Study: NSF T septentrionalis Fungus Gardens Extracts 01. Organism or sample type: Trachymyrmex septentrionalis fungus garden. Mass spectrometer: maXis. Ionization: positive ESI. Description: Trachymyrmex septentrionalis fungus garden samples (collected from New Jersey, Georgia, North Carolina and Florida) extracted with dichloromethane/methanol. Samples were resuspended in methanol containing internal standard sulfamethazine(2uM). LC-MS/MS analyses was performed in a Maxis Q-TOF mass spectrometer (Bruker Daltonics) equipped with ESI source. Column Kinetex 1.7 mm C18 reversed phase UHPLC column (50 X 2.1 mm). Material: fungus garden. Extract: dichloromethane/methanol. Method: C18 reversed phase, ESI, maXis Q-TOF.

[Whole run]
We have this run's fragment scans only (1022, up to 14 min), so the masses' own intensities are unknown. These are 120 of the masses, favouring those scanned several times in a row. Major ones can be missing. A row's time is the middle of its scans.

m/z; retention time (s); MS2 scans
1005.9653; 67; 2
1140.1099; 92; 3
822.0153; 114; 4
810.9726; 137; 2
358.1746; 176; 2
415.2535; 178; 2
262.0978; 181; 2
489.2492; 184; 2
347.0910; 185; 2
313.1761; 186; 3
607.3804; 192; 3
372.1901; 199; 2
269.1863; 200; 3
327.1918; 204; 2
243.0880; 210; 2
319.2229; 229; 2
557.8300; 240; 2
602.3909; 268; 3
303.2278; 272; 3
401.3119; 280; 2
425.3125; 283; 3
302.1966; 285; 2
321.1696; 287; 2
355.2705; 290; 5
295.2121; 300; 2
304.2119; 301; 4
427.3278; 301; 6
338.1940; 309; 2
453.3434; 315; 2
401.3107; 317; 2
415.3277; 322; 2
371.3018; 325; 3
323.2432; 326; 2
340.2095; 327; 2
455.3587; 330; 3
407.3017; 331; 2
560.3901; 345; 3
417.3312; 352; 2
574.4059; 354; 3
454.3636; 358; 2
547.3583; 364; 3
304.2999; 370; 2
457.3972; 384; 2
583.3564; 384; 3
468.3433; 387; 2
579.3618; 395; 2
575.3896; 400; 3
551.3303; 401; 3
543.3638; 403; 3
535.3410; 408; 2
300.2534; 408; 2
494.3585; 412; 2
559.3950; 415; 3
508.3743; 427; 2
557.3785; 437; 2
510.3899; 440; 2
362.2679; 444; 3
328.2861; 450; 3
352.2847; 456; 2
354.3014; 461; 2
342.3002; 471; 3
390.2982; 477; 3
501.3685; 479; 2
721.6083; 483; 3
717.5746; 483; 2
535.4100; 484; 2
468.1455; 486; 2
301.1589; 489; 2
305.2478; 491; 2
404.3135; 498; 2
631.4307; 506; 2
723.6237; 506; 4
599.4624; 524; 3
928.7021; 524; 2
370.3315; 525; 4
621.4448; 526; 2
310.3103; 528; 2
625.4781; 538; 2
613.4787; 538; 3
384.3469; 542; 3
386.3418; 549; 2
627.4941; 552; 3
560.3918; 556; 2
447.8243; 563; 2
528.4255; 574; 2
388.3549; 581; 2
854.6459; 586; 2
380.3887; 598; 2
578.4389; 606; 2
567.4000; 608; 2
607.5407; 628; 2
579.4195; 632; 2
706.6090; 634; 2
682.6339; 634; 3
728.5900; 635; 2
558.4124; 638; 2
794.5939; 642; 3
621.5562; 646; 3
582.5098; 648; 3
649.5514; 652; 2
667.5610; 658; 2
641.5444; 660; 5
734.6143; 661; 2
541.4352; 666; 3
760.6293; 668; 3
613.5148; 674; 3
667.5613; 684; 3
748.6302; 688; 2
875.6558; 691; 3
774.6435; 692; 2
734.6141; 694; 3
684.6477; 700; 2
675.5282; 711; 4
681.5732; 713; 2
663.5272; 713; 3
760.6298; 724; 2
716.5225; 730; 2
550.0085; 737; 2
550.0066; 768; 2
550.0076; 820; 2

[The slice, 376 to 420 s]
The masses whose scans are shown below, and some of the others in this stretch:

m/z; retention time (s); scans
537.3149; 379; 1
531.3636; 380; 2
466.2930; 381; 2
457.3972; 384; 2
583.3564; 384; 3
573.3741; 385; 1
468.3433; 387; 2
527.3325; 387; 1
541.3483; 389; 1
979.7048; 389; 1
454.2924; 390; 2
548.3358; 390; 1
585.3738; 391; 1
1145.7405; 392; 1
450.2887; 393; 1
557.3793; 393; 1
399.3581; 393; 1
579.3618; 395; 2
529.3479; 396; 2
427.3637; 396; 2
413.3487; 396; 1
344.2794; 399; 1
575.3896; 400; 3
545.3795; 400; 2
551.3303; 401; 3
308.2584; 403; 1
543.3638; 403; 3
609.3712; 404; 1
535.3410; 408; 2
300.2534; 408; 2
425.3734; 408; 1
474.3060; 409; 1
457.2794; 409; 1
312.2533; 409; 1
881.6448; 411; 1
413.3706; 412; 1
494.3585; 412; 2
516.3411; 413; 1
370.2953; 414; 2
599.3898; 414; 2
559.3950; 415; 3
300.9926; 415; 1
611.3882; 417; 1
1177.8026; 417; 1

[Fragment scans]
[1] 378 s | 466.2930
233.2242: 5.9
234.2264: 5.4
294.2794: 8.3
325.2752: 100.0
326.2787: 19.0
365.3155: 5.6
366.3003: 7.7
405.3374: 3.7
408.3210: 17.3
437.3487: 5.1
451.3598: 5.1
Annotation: [M+H]+ of LPE 17:1, C22H44NO7P (rule-based lipid annotation).
Peak assignments:
  m/z 366.3003 C22H40NO3+
  m/z 294.2794 C19H36NO+ loss of C3H9O6P

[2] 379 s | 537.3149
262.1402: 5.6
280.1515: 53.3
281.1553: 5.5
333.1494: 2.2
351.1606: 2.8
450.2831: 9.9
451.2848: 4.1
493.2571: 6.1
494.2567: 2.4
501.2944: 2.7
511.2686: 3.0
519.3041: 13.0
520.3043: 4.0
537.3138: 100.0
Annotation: The ion is C26H46N2NaO8+.
Peak assignments:
  m/z 537.3138 C26H46N2NaO8+ (precursor)
  m/z 519.3041 C26H44N2NaO7+ loss of H2O
  m/z 280.1515 C13H23NNaO4+
  m/z 262.1402 C13H21NNaO3+

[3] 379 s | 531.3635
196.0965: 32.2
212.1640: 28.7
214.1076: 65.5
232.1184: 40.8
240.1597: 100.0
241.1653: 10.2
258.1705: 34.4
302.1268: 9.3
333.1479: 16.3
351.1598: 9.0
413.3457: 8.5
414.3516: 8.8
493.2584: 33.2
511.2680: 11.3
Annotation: Candidate ion formulas, none certain: C27H51N2O8+, score 0.20.

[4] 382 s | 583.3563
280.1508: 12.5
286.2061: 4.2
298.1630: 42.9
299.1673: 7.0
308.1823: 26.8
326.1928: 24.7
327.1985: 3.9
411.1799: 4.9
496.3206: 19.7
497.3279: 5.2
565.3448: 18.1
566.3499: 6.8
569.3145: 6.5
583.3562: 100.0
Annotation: C28H52N2NaO9+; most likely C28H52N2O9 as [M+Na]+. No structure assigned.
Peak assignments:
  m/z 583.3562 C28H52N2NaO9+ (precursor)
  m/z 565.3448 C28H50N2NaO8+ loss of H2O
  m/z 326.1928 C15H29NNaO5+
  m/z 308.1823 C15H27NNaO4+
  m/z 298.1630 C13H25NNaO5+
  m/z 280.1508 C13H23NNaO4+

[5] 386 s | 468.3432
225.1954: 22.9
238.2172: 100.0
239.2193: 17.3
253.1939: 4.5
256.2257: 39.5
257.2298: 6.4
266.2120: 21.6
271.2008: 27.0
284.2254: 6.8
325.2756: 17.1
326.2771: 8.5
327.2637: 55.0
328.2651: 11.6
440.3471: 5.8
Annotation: Tentative composition C25H46N3O5+.
Peak assignments:
  m/z 440.3471 C24H46N3O4+ loss of CO
  m/z 327.2637 C18H35N2O3+ loss of C7H11NO2
  m/z 325.2756 C23H35N+•
  m/z 271.2008 C14H27N2O3+ loss of C11H19NO2
  m/z 266.2120 C16H28NO2+
  m/z 256.2257 C15H30NO2+
  m/z 253.1939 C19H25+
  m/z 238.2172 C15H28NO+
  m/z 225.1954 C13H25N2O+

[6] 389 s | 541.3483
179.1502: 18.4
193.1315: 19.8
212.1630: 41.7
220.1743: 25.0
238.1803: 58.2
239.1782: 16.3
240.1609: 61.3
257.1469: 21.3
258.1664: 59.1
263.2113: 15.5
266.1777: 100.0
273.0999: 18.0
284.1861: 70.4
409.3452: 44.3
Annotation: Tentative composition C28H49N2O8+.
Peak assignments:
  m/z 284.1861 C15H26NO4+
  m/z 273.0999 C15H15NO4+•
  m/z 266.1777 C18H22N2+•
  m/z 263.2113 C16H27N2O+
  m/z 240.1609 C16H20N2+•
  m/z 239.1782 C18H23+
  m/z 238.1803 C14H24NO2+
Possible structures for C28H48N2O8 [M+H]+ (probability):
  Serratamolide B, CCCCCCC=CCC1CC(O)=NC(CO)C(=O)OC(CCCCCCC)CC(O)=NC(CO)C(=O)O1 (0.16)
  something else (0.84)

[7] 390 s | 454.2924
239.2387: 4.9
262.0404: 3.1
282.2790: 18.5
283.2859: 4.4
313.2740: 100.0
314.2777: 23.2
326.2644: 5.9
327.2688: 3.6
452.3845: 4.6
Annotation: [M+H]+ of LPE 16:0, C21H44NO7P (rule-based lipid annotation). Branching and the place of the chain on the backbone are not determined.
Peak assignments:
  m/z 313.2740 C19H37O3+ loss of C2H8NO4P
  m/z 282.2790 C18H36NO+ loss of C3H9O6P

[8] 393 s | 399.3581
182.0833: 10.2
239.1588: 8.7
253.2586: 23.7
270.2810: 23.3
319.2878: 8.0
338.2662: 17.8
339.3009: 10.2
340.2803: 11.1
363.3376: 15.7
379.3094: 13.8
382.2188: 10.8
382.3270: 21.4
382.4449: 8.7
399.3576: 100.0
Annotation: Tentative composition C23H47N2O3+. This scan alone may not settle the call.

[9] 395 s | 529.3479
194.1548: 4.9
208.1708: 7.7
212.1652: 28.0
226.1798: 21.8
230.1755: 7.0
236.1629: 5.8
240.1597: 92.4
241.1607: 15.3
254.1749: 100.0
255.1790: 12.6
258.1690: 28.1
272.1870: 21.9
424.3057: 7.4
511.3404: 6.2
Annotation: Tentatively serratamolide D, CCCCCCCCC1CC(O)=NC(CO)C(=O)OC(CCCCCCC)CC(O)=NC(CO)C(=O)O1 or a related isomer (C27H48N2O8, [M+H]+).
Peak assignments:
  m/z 424.3057 C24H42NO5+ loss of C3H7NO3
  m/z 272.1870 C17H24N2O+•
  m/z 258.1690 C13H24NO4+
  m/z 254.1749 C14H24NO3+
  m/z 240.1597 C13H22NO3+
  m/z 230.1755 C12H24NO3+
  m/z 226.1798 C13H24NO2+
  m/z 212.1652 C12H22NO2+
Possible structures for C27H48N2O8 [M+H]+ (probability):
  serratamolide D, CCCCCCCCC1CC(O)=NC(CO)C(=O)OC(CCCCCCC)CC(O)=NC(CO)C(=O)O1 (0.39)
  something else (0.61)

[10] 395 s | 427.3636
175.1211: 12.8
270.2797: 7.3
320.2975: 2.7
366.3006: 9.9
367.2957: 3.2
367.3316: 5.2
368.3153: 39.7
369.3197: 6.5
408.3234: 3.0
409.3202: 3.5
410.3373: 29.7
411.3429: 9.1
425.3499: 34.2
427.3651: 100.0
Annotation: C23H47N4O3+; most likely C23H46N4O3 as [M+H]+. No structure assigned.
Peak assignments:
  m/z 427.3651 C23H47N4O3+ (precursor)
  m/z 410.3373 C23H44N3O3+ loss of NH3
  m/z 368.3153 C22H42NO3+ loss of CH5N3
  m/z 367.3316 C22H43N2O2+ loss of CH4N2O
  m/z 367.2957 C21H39N2O3+ loss of C2H8N2
  m/z 366.3006 C22H40NO3+ loss of CH7N3
  m/z 270.2797 C17H36NO+ loss of C6H11N3O2

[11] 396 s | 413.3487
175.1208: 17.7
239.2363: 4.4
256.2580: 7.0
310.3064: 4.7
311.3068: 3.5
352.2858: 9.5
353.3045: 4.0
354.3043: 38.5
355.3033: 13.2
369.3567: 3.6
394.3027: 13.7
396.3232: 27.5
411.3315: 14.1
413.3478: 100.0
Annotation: Tentative composition C22H45N4O3+.

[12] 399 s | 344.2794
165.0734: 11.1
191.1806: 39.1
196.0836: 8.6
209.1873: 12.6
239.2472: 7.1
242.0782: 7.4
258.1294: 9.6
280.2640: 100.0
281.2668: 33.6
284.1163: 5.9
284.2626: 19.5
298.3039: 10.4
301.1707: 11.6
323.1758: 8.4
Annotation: The ion is C19H38NO4+.

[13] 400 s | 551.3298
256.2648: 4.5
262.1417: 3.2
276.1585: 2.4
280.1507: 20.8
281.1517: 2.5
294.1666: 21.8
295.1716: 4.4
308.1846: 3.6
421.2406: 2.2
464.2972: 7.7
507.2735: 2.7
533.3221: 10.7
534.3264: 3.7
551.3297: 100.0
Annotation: Tentative composition C27H48N2NaO8+.
Peak assignments:
  m/z 551.3297 C27H48N2NaO8+ (precursor)
  m/z 464.2972 C24H43NNaO6+ loss of C3H5NO2
  m/z 308.1846 C17H26NO4+
  m/z 294.1666 C14H25NNaO4+
  m/z 280.1507 C13H23NNaO4+
  m/z 276.1585 C16H22NO3+
  m/z 262.1417 C13H21NNaO3+

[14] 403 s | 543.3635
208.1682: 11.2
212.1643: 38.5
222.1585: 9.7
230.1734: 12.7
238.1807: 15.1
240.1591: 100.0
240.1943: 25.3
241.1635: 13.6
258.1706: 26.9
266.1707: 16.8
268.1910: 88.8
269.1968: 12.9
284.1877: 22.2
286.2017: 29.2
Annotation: Tentatively Serratamolide C, CCCCCCCCCC1CC(=O)NC(CO)C(=O)OC(CCCCCCC)CC(=O)NC(CO)C(=O)O1 or a related isomer (C28H50N2O8, [M+H]+).
Peak assignments:
  m/z 286.2017 C15H28NO4+
  m/z 284.1877 C18H24N2O+•
  m/z 268.1910 C15H26NO3+
  m/z 258.1706 C13H24NO4+
  m/z 240.1591 C13H22NO3+
  m/z 238.1807 C14H24NO2+
  m/z 212.1643 C12H22NO2+
Possible structures for C28H50N2O8 [M+H]+ (probability):
  Serratamolide C, CCCCCCCCCC1CC(=O)NC(CO)C(=O)OC(CCCCCCC)CC(=O)NC(CO)C(=O)O1 (0.28)
  something else (0.72)

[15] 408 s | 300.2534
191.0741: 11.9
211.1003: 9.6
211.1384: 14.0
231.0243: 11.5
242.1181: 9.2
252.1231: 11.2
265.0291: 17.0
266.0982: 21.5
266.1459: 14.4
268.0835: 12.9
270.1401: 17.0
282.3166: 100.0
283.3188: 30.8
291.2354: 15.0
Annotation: Tentative composition C17H34NO3+. This scan alone may not settle the call. Much of the strong signal is not assigned to this ion.

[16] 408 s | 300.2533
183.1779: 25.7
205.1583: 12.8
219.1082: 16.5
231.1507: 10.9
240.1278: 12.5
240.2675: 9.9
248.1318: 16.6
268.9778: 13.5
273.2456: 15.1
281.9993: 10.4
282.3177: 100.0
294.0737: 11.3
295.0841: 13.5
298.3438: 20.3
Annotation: Tentative composition C17H34NO3+. Much of the strong signal is not assigned to this ion.

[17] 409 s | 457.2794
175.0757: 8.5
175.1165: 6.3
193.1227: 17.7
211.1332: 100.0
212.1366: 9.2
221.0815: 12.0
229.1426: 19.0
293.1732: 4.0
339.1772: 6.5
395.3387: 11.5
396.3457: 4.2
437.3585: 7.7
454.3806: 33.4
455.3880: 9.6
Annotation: The ion is C24H41O8+. This scan alone may not settle the call.
Peak assignments:
  m/z 229.1426 C12H21O4+
  m/z 221.0815 C12H13O4+
  m/z 211.1332 C12H19O3+
  m/z 193.1227 C12H17O2+
  m/z 175.0757 C11H11O2+

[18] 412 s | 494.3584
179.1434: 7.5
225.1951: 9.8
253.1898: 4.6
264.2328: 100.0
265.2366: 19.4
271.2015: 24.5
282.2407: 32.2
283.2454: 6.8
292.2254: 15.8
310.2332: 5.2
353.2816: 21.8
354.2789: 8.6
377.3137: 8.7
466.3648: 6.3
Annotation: C27H48N3O5+; most likely C27H47N3O5 as [M+H]+. No structure assigned.
Peak assignments:
  m/z 466.3648 C26H48N3O4+ loss of CO
  m/z 354.2789 C24H36NO+
  m/z 310.2332 C13H32N3O5+ loss of C14H16
  m/z 271.2015 C14H27N2O3+
  m/z 264.2328 C17H30NO+
  m/z 253.1898 C14H25N2O2+
  m/z 225.1951 C13H25N2O+
  m/z 179.1434 C12H19O+

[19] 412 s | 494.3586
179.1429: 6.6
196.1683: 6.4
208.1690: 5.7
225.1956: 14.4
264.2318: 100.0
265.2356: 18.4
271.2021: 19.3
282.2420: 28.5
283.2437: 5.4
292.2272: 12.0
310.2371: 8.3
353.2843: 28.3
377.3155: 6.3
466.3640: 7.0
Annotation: C27H48N3O5+; most likely C27H47N3O5 as [M+H]+. No structure assigned. Likely class: Peptidomimetics.
Peak assignments:
  m/z 466.3640 C26H48N3O4+ loss of CO
  m/z 377.3155 C23H41N2O2+ loss of C4H7NO3
  m/z 353.2843 C25H37O+
  m/z 310.2371 C18H32NO3+ loss of C9H16N2O2
  m/z 292.2272 C18H30NO2+
  m/z 282.2420 C17H32NO2+
  m/z 271.2021 C14H27N2O3+
  m/z 264.2318 C17H30NO+
  m/z 225.1956 C13H25N2O+
  m/z 208.1690 C13H22NO+
  m/z 179.1429 C12H19O+

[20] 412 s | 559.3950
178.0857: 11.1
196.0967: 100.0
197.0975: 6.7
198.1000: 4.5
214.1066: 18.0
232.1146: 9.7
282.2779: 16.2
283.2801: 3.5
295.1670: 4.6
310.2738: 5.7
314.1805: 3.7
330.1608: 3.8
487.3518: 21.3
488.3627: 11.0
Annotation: C29H55N2O8+; most likely C29H54N2O8 as [M+H]+. No structure assigned.
Peak assignments:
  m/z 488.3627 C29H48N2O4+•
  m/z 487.3518 C29H47N2O4+
  m/z 310.2738 C19H36NO2+
  m/z 282.2779 C18H36NO+
  m/z 214.1066 C10H16NO4+
  m/z 196.0967 C10H14NO3+
  m/z 178.0857 C10H12NO2+

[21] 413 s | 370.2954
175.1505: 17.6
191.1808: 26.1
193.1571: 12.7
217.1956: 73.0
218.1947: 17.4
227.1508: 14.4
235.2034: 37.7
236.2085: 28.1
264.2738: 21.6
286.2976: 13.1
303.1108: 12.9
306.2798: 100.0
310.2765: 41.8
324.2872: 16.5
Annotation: The ion is C21H40NO4+.

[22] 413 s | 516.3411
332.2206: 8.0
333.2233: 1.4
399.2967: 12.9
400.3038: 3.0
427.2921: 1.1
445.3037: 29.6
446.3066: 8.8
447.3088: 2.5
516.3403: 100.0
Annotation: Elutes with scan 18, and the two masses fit one molecule, C27H47N3O5, as [M+H]+ there and [M+Na]+ here. So this ion is probably C27H47N3NaO5+.
Peak assignments:
  m/z 516.3403 C27H47N3NaO5+ (precursor)
  m/z 399.2967 C23H40N2NaO2+ loss of C4H7NO3

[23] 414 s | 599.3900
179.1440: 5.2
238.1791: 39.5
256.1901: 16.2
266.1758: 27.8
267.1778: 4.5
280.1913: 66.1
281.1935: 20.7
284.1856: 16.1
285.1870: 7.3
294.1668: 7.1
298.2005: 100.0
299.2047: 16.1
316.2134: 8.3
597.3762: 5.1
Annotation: C31H55N2O9+; most likely C31H54N2O9 as [M+H]+. No structure assigned.
Peak assignments:
  m/z 298.2005 C16H28NO4+
  m/z 284.1856 C15H26NO4+
  m/z 280.1913 C16H26NO3+
  m/z 266.1758 C15H24NO3+
  m/z 256.1901 C14H26NO3+
  m/z 238.1791 C14H24NO2+

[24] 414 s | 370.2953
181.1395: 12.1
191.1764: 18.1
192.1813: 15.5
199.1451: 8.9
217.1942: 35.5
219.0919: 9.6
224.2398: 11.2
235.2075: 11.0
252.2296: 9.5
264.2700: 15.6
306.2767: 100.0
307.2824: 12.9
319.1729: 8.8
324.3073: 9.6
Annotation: The ion is C21H40NO4+. This scan alone may not settle the call.

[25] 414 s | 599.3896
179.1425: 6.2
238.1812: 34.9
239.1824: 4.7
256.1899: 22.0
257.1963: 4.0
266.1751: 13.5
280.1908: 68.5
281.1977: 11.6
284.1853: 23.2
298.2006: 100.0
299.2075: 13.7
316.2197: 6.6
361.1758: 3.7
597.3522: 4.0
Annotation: C31H55N2O9+; most likely C31H54N2O9 as [M+H]+. No structure assigned.
Peak assignments:
  m/z 298.2006 C16H28NO4+
  m/z 284.1853 C15H26NO4+
  m/z 281.1977 C16H27NO3+•
  m/z 280.1908 C16H26NO3+
  m/z 266.1751 C15H24NO3+
  m/z 256.1899 C14H26NO3+
  m/z 179.1425 C12H19O+

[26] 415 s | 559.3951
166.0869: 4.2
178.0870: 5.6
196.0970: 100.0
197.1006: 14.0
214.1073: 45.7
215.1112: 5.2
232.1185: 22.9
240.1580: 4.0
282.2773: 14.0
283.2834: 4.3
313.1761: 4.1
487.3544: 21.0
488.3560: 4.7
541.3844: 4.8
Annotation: C29H55N2O8+; most likely C29H54N2O8 as [M+H]+. No structure assigned.
Peak assignments:
  m/z 541.3844 C29H53N2O7+ loss of H2O
  m/z 487.3544 C29H47N2O4+
  m/z 313.1761 C15H25N2O5+
  m/z 232.1185 C10H18NO5+
  m/z 214.1073 C10H16NO4+
  m/z 196.0970 C10H14NO3+
  m/z 178.0870 C10H12NO2+
  m/z 166.0869 C9H12NO2+

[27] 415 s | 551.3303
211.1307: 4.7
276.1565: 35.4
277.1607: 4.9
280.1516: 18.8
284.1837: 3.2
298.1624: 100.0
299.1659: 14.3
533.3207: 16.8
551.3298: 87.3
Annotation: C27H48N2NaO8+; most likely C27H48N2O8 as [M+Na]+. No structure assigned.
Peak assignments:
  m/z 551.3298 C27H48N2NaO8+ (precursor)
  m/z 533.3207 C27H46N2NaO7+ loss of H2O
  m/z 298.1624 C13H25NNaO5+
  m/z 280.1516 C13H23NNaO4+
  m/z 276.1565 C14H23NNaO3+
  m/z 211.1307 C10H20NaO3+
Possible structures for C27H48N2O8 [M+Na]+ (probability):
  serratamolide D, CCCCCCCCC1CC(O)=NC(CO)C(=O)OC(CCCCCCC)CC(O)=NC(CO)C(=O)O1 (0.43)
  something else (0.57)

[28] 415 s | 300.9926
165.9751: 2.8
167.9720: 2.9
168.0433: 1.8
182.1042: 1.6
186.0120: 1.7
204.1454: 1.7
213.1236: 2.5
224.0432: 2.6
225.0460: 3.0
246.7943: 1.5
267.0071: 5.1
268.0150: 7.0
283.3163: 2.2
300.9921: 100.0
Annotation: The ion is C14H9N2S3+. This scan alone may not settle the call.

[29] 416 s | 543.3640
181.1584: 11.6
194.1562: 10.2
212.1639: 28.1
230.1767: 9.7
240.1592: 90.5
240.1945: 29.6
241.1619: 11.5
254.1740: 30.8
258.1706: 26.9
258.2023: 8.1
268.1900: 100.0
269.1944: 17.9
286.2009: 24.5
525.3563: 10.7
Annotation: The ion is C28H51N2O8+.
Peak assignments:
  m/z 286.2009 C15H28NO4+
  m/z 268.1900 C15H26NO3+
  m/z 258.1706 C13H24NO4+
  m/z 254.1740 C14H24NO3+
  m/z 240.1945 C14H26NO2+
  m/z 240.1592 C13H22NO3+
  m/z 212.1639 C12H22NO2+
  m/z 181.1584 C12H21O+

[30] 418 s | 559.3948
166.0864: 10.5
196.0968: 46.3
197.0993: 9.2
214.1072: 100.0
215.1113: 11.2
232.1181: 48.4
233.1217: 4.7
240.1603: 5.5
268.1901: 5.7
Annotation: Tentative composition C29H55N2O8+.
Peak assignments:
  m/z 268.1901 C15H26NO3+
  m/z 240.1603 C13H22NO3+
  m/z 232.1181 C10H18NO5+
  m/z 214.1072 C10H16NO4+
  m/z 196.0968 C10H14NO3+
  m/z 166.0864 C9H12NO2+
Possible structures for C29H54N2O8 [M+H]+ (probability):
  CCCCCCCCCCCCCC(=O)NC(C(=O)OC1OC(CO)C(O)C(O)C1NC(=O)CCC)C(C)C (0.15)
  something else (0.85)

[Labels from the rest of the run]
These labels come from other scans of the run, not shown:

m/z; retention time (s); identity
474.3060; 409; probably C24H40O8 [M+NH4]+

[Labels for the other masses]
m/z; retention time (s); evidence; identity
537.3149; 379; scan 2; C26H46N2NaO8+
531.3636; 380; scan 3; unknown
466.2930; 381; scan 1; LPE 17:1, C22H44NO7P [M+H]+
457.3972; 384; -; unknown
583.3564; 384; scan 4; probably C28H52N2O9 [M+Na]+
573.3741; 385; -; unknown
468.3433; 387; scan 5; tentatively C25H46N3O5+
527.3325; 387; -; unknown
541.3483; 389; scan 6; tentatively C28H49N2O8+
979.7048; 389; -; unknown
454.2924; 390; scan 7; LPE 16:0, C21H44NO7P [M+H]+
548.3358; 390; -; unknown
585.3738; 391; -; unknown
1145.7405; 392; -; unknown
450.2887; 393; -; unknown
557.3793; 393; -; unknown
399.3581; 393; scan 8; tentatively C23H47N2O3+
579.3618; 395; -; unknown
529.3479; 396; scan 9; tentatively serratamolide D or an isomer, C27H48N2O8 [M+H]+
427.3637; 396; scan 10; probably C23H46N4O3 [M+H]+
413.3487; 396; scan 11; tentatively C22H45N4O3+
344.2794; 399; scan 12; probably C19H38NO4+
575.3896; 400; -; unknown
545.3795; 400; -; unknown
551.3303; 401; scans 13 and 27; probably C27H48N2O8 [M+Na]+
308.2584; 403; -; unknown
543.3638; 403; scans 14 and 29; tentatively Serratamolide C or an isomer, C28H50N2O8 [M+H]+
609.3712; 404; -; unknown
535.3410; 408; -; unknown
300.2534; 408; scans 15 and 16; tentatively C17H34NO3+ (the spectrum may be mixed)
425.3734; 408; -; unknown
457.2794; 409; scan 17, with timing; probably [M+H]+ of the molecule that gives 474.3060 (C24H40O8)
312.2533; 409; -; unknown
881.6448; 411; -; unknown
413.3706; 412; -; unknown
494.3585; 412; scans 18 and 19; probably C27H47N3O5 [M+H]+
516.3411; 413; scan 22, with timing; probably [M+Na]+ of the molecule that gives 494.3585 (C27H47N3O5)
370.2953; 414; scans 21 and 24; probably C21H40NO4+
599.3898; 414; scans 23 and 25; probably C31H54N2O9 [M+H]+
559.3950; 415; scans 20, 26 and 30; probably C29H54N2O8 [M+H]+
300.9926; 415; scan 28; probably C14H9N2S3+
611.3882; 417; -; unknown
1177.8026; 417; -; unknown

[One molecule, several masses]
- At 409 s, 2 masses probably come from one molecule, C24H40O8: 474.3060 [M+NH4]+ and 457.2794 [M+H]+.
- At 412 s, 2 masses probably come from one molecule, C27H47N3O5: 494.3585 [M+H]+ and 516.3411 [M+Na]+.